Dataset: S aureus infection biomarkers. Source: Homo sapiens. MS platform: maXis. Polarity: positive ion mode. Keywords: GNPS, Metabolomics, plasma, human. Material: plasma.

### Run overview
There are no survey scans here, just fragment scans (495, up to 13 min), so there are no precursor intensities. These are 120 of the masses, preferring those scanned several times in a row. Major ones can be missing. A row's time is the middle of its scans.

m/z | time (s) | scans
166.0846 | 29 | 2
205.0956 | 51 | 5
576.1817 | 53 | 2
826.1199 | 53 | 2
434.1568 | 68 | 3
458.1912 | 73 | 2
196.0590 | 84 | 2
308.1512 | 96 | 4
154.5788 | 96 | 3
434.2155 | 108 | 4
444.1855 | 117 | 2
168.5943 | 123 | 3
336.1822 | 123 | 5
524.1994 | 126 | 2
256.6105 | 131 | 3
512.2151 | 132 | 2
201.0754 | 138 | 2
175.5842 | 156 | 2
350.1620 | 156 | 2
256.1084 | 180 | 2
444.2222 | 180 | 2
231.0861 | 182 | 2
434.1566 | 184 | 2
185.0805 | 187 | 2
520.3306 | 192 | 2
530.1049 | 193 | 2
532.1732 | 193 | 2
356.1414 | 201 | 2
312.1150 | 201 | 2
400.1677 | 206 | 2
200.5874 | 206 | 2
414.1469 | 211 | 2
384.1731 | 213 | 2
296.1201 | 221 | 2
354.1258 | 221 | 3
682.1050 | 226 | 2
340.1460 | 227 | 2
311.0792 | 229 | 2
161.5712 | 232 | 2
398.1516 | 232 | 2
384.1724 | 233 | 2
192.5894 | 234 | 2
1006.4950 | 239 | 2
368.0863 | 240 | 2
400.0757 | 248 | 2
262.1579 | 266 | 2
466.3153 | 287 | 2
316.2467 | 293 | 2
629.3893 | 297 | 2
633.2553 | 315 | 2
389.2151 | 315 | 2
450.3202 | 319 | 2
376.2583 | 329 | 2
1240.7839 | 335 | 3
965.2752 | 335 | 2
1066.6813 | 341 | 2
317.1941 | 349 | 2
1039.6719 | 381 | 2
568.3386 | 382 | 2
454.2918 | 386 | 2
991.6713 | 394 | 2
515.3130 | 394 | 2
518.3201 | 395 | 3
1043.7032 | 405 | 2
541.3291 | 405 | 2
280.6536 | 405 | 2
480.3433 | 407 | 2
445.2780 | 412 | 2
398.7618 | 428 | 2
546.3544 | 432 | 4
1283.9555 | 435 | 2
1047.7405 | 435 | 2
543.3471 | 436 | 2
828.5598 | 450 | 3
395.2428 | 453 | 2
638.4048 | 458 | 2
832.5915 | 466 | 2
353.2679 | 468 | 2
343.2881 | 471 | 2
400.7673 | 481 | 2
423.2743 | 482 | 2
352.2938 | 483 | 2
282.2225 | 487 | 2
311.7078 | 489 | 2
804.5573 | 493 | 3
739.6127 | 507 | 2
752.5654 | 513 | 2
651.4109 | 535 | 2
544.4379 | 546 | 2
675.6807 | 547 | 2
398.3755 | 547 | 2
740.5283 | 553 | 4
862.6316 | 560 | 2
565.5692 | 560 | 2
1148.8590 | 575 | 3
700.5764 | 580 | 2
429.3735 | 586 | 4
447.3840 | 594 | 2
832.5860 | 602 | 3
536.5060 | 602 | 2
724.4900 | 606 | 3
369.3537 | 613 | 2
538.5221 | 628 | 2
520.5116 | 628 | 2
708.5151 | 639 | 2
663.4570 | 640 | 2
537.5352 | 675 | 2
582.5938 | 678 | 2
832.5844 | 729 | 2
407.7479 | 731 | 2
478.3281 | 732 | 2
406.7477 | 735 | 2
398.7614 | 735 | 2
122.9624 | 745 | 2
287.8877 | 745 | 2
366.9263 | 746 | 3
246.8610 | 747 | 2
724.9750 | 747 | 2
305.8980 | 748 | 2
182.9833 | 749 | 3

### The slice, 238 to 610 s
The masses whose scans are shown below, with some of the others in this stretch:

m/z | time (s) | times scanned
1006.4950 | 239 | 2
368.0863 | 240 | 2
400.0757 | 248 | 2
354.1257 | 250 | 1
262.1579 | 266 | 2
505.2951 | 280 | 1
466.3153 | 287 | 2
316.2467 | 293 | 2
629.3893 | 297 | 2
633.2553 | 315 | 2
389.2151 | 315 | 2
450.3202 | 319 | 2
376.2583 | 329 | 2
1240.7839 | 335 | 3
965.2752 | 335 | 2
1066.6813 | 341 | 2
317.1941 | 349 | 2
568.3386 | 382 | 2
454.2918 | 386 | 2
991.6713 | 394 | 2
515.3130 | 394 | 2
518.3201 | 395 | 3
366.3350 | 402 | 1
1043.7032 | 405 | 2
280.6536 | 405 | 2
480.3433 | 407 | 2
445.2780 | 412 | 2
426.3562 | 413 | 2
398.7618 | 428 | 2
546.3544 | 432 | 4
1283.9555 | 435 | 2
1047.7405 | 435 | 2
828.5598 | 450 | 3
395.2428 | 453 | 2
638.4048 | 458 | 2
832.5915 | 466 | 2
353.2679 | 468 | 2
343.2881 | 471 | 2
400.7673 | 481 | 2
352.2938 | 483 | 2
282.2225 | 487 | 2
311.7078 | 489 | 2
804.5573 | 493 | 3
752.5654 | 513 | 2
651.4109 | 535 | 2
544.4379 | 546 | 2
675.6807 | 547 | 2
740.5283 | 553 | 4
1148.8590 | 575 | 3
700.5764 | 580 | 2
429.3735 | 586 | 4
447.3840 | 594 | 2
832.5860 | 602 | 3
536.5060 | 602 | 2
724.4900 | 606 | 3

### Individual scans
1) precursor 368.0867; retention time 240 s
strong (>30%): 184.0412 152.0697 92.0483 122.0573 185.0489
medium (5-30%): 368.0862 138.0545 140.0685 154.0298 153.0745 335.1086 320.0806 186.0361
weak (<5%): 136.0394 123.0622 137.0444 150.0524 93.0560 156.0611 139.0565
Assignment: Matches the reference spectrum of Pantoprazole sulfide. Formula C16H15F2N3O3S, ion [M+H]+, structure FC(F)Oc1ccc2[nH]c(SCc3nccc(OC)c3OC)nc2c1.
Peak formulas, by exact mass: 150.0524: C8H8NO2+ | 368.0862: precursor

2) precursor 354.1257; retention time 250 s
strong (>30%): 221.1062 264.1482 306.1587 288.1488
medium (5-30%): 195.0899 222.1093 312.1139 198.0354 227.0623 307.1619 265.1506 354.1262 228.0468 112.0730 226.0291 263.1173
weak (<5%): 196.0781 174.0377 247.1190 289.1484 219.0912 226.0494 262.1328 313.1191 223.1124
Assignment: Likely formula C19H19N3O2S ([M+H]+, ion C19H20N3O2S+). Confidence 0.94.
Peak formulas, by exact mass: 174.0377: C10H8NS+ loss of C9H12N2O2 | 195.0899: C13H11N2+ loss of C6H9NO2S | 196.0781: C10H14NOS+ loss of C9H6N2O | 198.0354: C12H8NS+ loss of C7H12N2O2 | 221.1062: C15H13N2+ loss of C4H7NO2S | 226.0291: C13H8NOS+ loss of C6H12N2O | 227.0623: C13H11N2S+ loss of C6H9NO2 | 228.0468: C13H10NOS+ loss of C6H10N2O | 264.1482: C17H18N3+ loss of C2H2O2S | 288.1488: C19H18N3+ loss of H2O2S | 306.1587: C19H20N3O+ loss of OS | 312.1139: C17H18N3OS+ loss of C2H2O | 354.1262: precursor
Candidates for C19H19N3O2S [M+H]+, with the chance of each: CC(=O)N1CCN(C2=Nc3ccccc3S(=O)c3ccccc32)CC1 (in silico), p=22% | none of these, p=78%

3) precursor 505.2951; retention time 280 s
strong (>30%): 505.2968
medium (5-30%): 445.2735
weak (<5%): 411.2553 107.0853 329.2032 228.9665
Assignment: Precursor loses C2H4O2 to 445.2735. Fragments with one fitting formula: 107.0853 C8H11+.

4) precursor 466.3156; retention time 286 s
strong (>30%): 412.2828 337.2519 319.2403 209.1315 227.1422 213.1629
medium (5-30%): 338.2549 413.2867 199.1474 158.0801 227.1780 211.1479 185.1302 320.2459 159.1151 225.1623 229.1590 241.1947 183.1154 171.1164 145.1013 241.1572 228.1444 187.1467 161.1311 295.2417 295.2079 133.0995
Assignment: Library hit: glycocholic acid; C26H43NO6; [M+H]+; CC(CCC(=O)NCC(=O)O)C1CCC2C3C(O)CC4CC(O)CCC4(C)C3CC(O)C12C. Compound class: Lipids and lipid-like molecules / Steroids and steroid derivatives.
Peak formulas, by exact mass: 133.0995: C10H13+ | 145.1013: C11H13+ | 158.0801: C7H12NO3+ | 159.1151: C12H15+ | 161.1311: C12H17+ | 171.1164: C13H15+ | 183.1154: C14H15+ | 185.1302: C14H17+ | 187.1467: C14H19+ | 199.1474: C15H19+ | 209.1315: C16H17+ | 211.1479: C16H19+ | 213.1629: C16H21+ | 225.1623: C17H21+ | 227.1422: C16H19O+ | 227.1780: C17H23+ | 229.1590: C16H21O+ | 241.1572: C17H21O+ | 241.1947: C18H25+ | 319.2403: C24H31+ | 337.2519: C24H33O+ | 412.2828: C26H38NO3+ loss of 3 H2O

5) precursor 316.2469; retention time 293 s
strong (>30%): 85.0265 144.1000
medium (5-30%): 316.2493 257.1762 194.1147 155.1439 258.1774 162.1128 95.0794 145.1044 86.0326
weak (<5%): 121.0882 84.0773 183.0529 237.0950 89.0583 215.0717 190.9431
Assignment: Level 3: CAR 10:0 | C17H33NO4 | [M+H]+.
Peak formulas, by exact mass: 85.0265: C4H5O2+ | 144.1000: C7H14NO2+ loss of C10H20O2 | 155.1439: C10H19O+ loss of C7H15NO3 | 162.1128: C7H16NO3+ loss of C10H18O | 316.2493: precursor

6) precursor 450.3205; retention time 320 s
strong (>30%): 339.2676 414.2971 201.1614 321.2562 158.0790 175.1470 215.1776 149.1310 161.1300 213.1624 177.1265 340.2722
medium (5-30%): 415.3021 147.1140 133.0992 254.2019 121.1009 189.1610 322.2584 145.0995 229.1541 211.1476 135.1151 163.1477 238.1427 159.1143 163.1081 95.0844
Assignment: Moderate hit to Glycoursodeoxycholic acid, CC(CCC(=O)NCC(=O)O)C1CCC2C3C(O)CC4CC(O)CCC4(C)C3CCC12C; C26H43NO5 as [M+H]+. The formula is firmer than the structure. Could also be glycodeoxycholic acid (CC(CCC(=O)NCC(=O)O)C1CCC2C3CCC4CC(O)CCC4(C)C3CC(O)C12C). Belongs to Steroids and steroid derivatives.
Peak formulas, by exact mass: 95.0844: C7H11+ | 121.1009: C9H13+ | 133.0992: C10H13+ | 135.1151: C10H15+ | 145.0995: C11H13+ | 147.1140: C11H15+ | 149.1310: C11H17+ | 158.0790: C7H12NO3+ | 159.1143: C12H15+ | 161.1300: C12H17+ | 175.1470: C13H19+ | 177.1265: C12H17O+ | 189.1610: C14H21+ | 201.1614: C15H21+ | 211.1476: C16H19+ | 213.1624: C16H21+ | 215.1776: C16H23+ | 238.1427: C13H20NO3+ | 321.2562: C24H33+ | 339.2676: C24H35O+ | 414.2971: C26H40NO3+ loss of 2 H2O

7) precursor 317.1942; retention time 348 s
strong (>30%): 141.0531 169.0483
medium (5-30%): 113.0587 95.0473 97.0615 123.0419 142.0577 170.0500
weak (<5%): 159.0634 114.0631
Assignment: Likely formula C16H28O6 ([M+H]+, ion C16H29O6+). Confidence 0.98.
Peak formulas, by exact mass: 95.0473: C6H7O+ | 113.0587: C6H9O2+ | 123.0419: C7H7O2+ | 141.0531: C7H9O3+ loss of C9H20O3 | 169.0483: C8H9O4+

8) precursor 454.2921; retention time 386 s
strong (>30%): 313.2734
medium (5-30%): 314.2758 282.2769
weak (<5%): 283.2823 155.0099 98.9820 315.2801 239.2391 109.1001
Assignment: Fragments are those of a lysophosphatidylethanolamine. Mass fits LPE 16:0, C21H44NO7P, as [M+H]+.
Peak formulas, by exact mass: 282.2769: C18H36NO+ loss of C3H9O6P | 313.2734: C19H37O3+ loss of C2H8NO4P

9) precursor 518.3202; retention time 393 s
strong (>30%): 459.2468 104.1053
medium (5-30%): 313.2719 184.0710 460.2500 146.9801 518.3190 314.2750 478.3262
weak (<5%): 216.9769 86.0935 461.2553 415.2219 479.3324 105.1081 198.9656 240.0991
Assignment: Tentative: LPC 16:0 (C24H50NO7P, [M+Na]+). Belongs to lysophosphatidylcholine.
Peak formulas, by exact mass: 104.1053: C5H14NO+ | 146.9801: C2H5NaO4P+ | 313.2719: C19H37O3+ | 415.2219: C19H37NaO6P+ loss of C5H13NO | 459.2468: C21H41NaO7P+ loss of C3H9N | 518.3190: precursor

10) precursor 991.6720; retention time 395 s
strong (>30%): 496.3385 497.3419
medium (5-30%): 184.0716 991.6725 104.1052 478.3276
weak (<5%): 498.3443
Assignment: Appears at about the same time as scan 9, and the two masses fit one molecule, C24H50NO7P, as [M+Na]+ there and [2M+H]+ here. The ion is then C48H101N2O14P2+.
Peak formulas, by exact mass: 104.1052: C5H14NO+ | 991.6725: precursor

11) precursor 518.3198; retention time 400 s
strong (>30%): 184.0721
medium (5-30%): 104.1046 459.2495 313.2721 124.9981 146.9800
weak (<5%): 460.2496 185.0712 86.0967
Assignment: The ion is C24H50NNaO7P+. Confidence 1.00. Class: Glycerophospholipids.
Peak formulas, by exact mass: 104.1046: C5H14NO+ | 146.9800: C2H5NaO4P+ | 313.2721: C19H37O3+ | 459.2495: C21H41NaO7P+ loss of C3H9N

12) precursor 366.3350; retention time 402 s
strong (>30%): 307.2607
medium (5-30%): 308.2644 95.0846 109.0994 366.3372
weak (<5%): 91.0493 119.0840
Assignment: Likely formula C23H44NO2 ([M]+, ion C23H44NO2+). Confidence 0.90.
Peak formulas, by exact mass: 95.0846: C7H11+ | 109.0994: C8H13+ | 307.2607: C20H35O2+ loss of C3H9N | 366.3372: precursor

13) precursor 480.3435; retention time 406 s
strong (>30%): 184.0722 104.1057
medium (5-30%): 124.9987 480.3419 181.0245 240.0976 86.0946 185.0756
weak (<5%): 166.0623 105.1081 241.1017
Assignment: The ion is C24H51NO6P+. Confidence 1.00. Class: Glycerophospholipids.
Peak formulas, by exact mass: 86.0946: C5H12N+ | 104.1057: C5H14NO+ | 124.9987: C2H6O4P+ | 181.0245: C5H10O5P+ | 480.3419: precursor

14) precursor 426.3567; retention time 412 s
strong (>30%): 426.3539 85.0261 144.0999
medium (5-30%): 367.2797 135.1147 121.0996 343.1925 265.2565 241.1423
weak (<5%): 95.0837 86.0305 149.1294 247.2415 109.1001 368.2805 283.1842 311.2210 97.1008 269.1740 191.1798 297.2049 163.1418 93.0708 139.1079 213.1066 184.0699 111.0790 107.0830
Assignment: Level 3: C25H47NO4 | [M+H]+ | CAR 18:1 or isomer. Belongs to acylcarnitine.
Peak formulas, by exact mass: 85.0261: C4H5O2+ | 95.0837: C7H11+ | 109.1001: C8H13+ | 135.1147: C10H15+ | 144.0999: C7H14NO2+ | 241.1423: C13H21O4+ loss of C12H27N | 247.2415: C18H31+ loss of C7H17NO4 | 269.1740: C15H25O4+ loss of C10H23N | 311.2210: C18H31O4+ loss of C7H17N | 367.2797: C22H39O4+ loss of C3H9N | 426.3539: precursor

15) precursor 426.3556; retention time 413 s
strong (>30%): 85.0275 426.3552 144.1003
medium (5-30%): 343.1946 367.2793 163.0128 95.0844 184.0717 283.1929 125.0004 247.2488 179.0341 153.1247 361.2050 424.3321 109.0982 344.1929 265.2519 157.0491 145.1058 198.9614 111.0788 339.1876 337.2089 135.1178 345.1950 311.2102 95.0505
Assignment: CAR 18:1, C25H47NO4, [M+H]+; acylcarnitine by its class-specific fragments.
Peak formulas, by exact mass: 85.0275: C4H5O2+ | 95.0844: C7H11+ | 111.0788: C7H11O+ | 135.1178: C10H15+ | 144.1003: C7H14NO2+ | 153.1247: C10H17O+ | 157.0491: C7H9O4+ | 265.2519: C18H33O+ loss of C7H15NO3 | 367.2793: C22H39O4+ loss of C3H9N | 426.3552: precursor

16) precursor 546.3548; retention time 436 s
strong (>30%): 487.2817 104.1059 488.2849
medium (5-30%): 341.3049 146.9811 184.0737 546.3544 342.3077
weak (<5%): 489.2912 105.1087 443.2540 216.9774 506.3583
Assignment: C26H54NO7P, seen as [M+Na]+: LPC 18:0. Class: lysophosphatidylcholine.
Peak formulas, by exact mass: 104.1059: C5H14NO+ | 146.9811: C2H5NaO4P+ | 341.3049: C21H41O3+ | 487.2817: C23H45NaO7P+ loss of C3H9N | 546.3544: precursor

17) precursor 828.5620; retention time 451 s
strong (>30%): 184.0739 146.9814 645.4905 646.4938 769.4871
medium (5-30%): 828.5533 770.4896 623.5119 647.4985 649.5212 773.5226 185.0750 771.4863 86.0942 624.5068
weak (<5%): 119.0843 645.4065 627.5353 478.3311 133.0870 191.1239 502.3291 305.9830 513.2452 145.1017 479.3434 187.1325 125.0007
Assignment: Precursor loses C3H9N to 769.4871. Fragments with one fitting formula: 86.0942 C5H12N+.

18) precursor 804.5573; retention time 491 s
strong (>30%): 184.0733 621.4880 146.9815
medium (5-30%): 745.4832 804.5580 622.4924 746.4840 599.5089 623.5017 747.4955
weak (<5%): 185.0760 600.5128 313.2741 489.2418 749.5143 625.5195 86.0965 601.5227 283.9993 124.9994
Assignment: The ion is C44H80NNaO8P+. Confidence 0.98. Class: Glycerophospholipids.
Peak formulas, by exact mass: 747.4955: C41H73NaO8P+ loss of C3H7N

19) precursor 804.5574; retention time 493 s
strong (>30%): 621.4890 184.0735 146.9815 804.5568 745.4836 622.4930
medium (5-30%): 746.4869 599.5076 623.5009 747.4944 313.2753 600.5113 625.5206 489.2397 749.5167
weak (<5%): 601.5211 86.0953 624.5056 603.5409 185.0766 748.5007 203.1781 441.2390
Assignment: [M+Na]+ of C44H80NO8P. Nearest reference: PC 36:4; the fit is partial. Compound class: phosphatidylcholine.
Peak formulas, by exact mass: 86.0953: C5H12N+

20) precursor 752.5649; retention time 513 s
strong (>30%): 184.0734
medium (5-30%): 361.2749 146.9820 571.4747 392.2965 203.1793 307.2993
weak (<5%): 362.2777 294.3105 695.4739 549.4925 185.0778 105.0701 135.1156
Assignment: The ion is C43H79NO7P+. Confidence 0.95. Class: Glycerophospholipids.
Peak formulas, by exact mass: 146.9820: C4H4O4P+ | 203.1793: C15H23+ | 307.2993: C21H39O+

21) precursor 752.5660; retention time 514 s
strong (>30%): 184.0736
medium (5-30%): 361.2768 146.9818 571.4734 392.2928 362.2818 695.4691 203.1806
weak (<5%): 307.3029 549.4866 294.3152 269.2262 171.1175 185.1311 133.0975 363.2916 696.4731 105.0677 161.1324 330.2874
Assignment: The ion is C43H79NO7P+. Confidence 0.99. Class: Glycerophospholipids.
Peak formulas, by exact mass: 146.9818: C4H4O4P+ | 571.4734: C37H63O4+ loss of C6H16NO3P

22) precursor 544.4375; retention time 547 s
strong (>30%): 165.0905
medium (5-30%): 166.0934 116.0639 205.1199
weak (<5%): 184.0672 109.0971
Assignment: The ion is C34H58NO4+. Confidence 0.95. Class: Prenol lipids.
Peak formulas, by exact mass: 165.0905: C10H13O2+ | 205.1199: C13H17O2+

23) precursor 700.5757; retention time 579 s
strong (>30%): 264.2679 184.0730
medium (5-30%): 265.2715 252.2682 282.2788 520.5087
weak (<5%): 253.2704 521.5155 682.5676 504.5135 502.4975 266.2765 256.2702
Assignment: C40H77NO8, [M+H]+: HexCer 18:1;O2/16:0 or an isomer (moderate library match). Belongs to hexosylceramide.
Peak formulas, by exact mass: 252.2682: C17H34N+ | 264.2679: C18H34N+ | 282.2788: C18H36NO+ | 504.5135: C34H66NO+ loss of C6H12O7 | 520.5087: C34H66NO2+ loss of C6H12O6

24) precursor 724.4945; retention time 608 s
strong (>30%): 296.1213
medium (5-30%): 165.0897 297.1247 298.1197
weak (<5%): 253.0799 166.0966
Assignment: Ranked ion formulas (unconfirmed): C40H70NO10+ 0.11.

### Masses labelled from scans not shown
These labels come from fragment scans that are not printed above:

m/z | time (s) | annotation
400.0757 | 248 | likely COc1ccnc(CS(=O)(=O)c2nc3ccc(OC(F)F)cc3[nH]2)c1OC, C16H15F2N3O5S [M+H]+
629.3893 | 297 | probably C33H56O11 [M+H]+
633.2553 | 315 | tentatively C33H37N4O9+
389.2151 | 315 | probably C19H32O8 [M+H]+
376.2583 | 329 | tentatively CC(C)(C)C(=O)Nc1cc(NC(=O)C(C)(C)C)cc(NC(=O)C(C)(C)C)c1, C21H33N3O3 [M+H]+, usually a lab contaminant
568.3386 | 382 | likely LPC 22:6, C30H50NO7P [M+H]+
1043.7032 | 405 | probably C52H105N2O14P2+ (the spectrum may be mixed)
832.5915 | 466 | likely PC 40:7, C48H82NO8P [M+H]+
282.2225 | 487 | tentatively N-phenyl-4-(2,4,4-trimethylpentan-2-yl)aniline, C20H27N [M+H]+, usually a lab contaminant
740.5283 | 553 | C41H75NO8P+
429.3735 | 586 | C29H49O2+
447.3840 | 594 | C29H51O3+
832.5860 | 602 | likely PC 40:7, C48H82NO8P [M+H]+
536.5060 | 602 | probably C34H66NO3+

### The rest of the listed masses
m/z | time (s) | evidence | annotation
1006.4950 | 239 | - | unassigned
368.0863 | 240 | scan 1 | putatively Pantoprazole sulfide, C16H15F2N3O3S [M+H]+
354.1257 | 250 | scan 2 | probably C19H19N3O2S [M+H]+
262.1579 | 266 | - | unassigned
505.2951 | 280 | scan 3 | unassigned
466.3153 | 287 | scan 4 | putatively glycocholic acid, C26H43NO6 [M+H]+
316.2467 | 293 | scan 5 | CAR 10:0, C17H33NO4 [M+H]+
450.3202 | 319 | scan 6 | tentatively Glycoursodeoxycholic acid or an isomer, C26H43NO5 [M+H]+
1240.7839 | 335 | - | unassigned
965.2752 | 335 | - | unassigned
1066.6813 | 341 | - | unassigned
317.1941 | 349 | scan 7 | probably C16H28O6 [M+H]+
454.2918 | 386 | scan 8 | LPE 16:0, C21H44NO7P [M+H]+
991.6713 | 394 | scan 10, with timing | probably [2M+H]+ of the molecule that gives 518.3201 (tentatively LPC 16:0 or an isomer)
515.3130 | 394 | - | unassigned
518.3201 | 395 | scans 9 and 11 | tentatively LPC 16:0 or an isomer, C24H50NO7P [M+Na]+
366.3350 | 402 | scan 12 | probably C23H44NO2 [M]+
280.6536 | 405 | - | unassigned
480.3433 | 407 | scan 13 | C24H51NO6P+
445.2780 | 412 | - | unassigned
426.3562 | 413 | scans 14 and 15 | CAR 18:1, C25H47NO4 [M+H]+
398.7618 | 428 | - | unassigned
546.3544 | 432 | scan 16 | putatively LPC 18:0, C26H54NO7P [M+Na]+
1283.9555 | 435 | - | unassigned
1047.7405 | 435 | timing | probably [2M+H]+ of the molecule that gives 546.3544 (putatively LPC 18:0)
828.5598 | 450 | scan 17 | unassigned
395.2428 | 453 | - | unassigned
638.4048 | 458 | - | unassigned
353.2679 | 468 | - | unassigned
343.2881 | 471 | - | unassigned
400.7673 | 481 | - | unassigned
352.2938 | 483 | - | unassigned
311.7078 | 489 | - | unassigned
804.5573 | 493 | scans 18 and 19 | tentatively PC 36:4 or an isomer, C44H80NO8P [M+Na]+
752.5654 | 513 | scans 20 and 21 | C43H79NO7P+
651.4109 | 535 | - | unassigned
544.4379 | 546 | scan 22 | C34H58NO4+
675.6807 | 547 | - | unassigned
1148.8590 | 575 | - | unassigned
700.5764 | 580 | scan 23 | tentatively HexCer 18:1;O2/16:0 or an isomer, C40H77NO8 [M+H]+
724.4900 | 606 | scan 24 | unassigned

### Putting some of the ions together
- At 395 s, 2 masses probably come from one molecule, tentatively LPC 16:0 or an isomer (C24H50NO7P): 518.3201 [M+Na]+ and 991.6713 [2M+H]+.
- At 432 s, 2 masses probably come from one molecule, putatively LPC 18:0 (C26H54NO7P): 546.3544 [M+Na]+ and 1047.7405 [2M+H]+.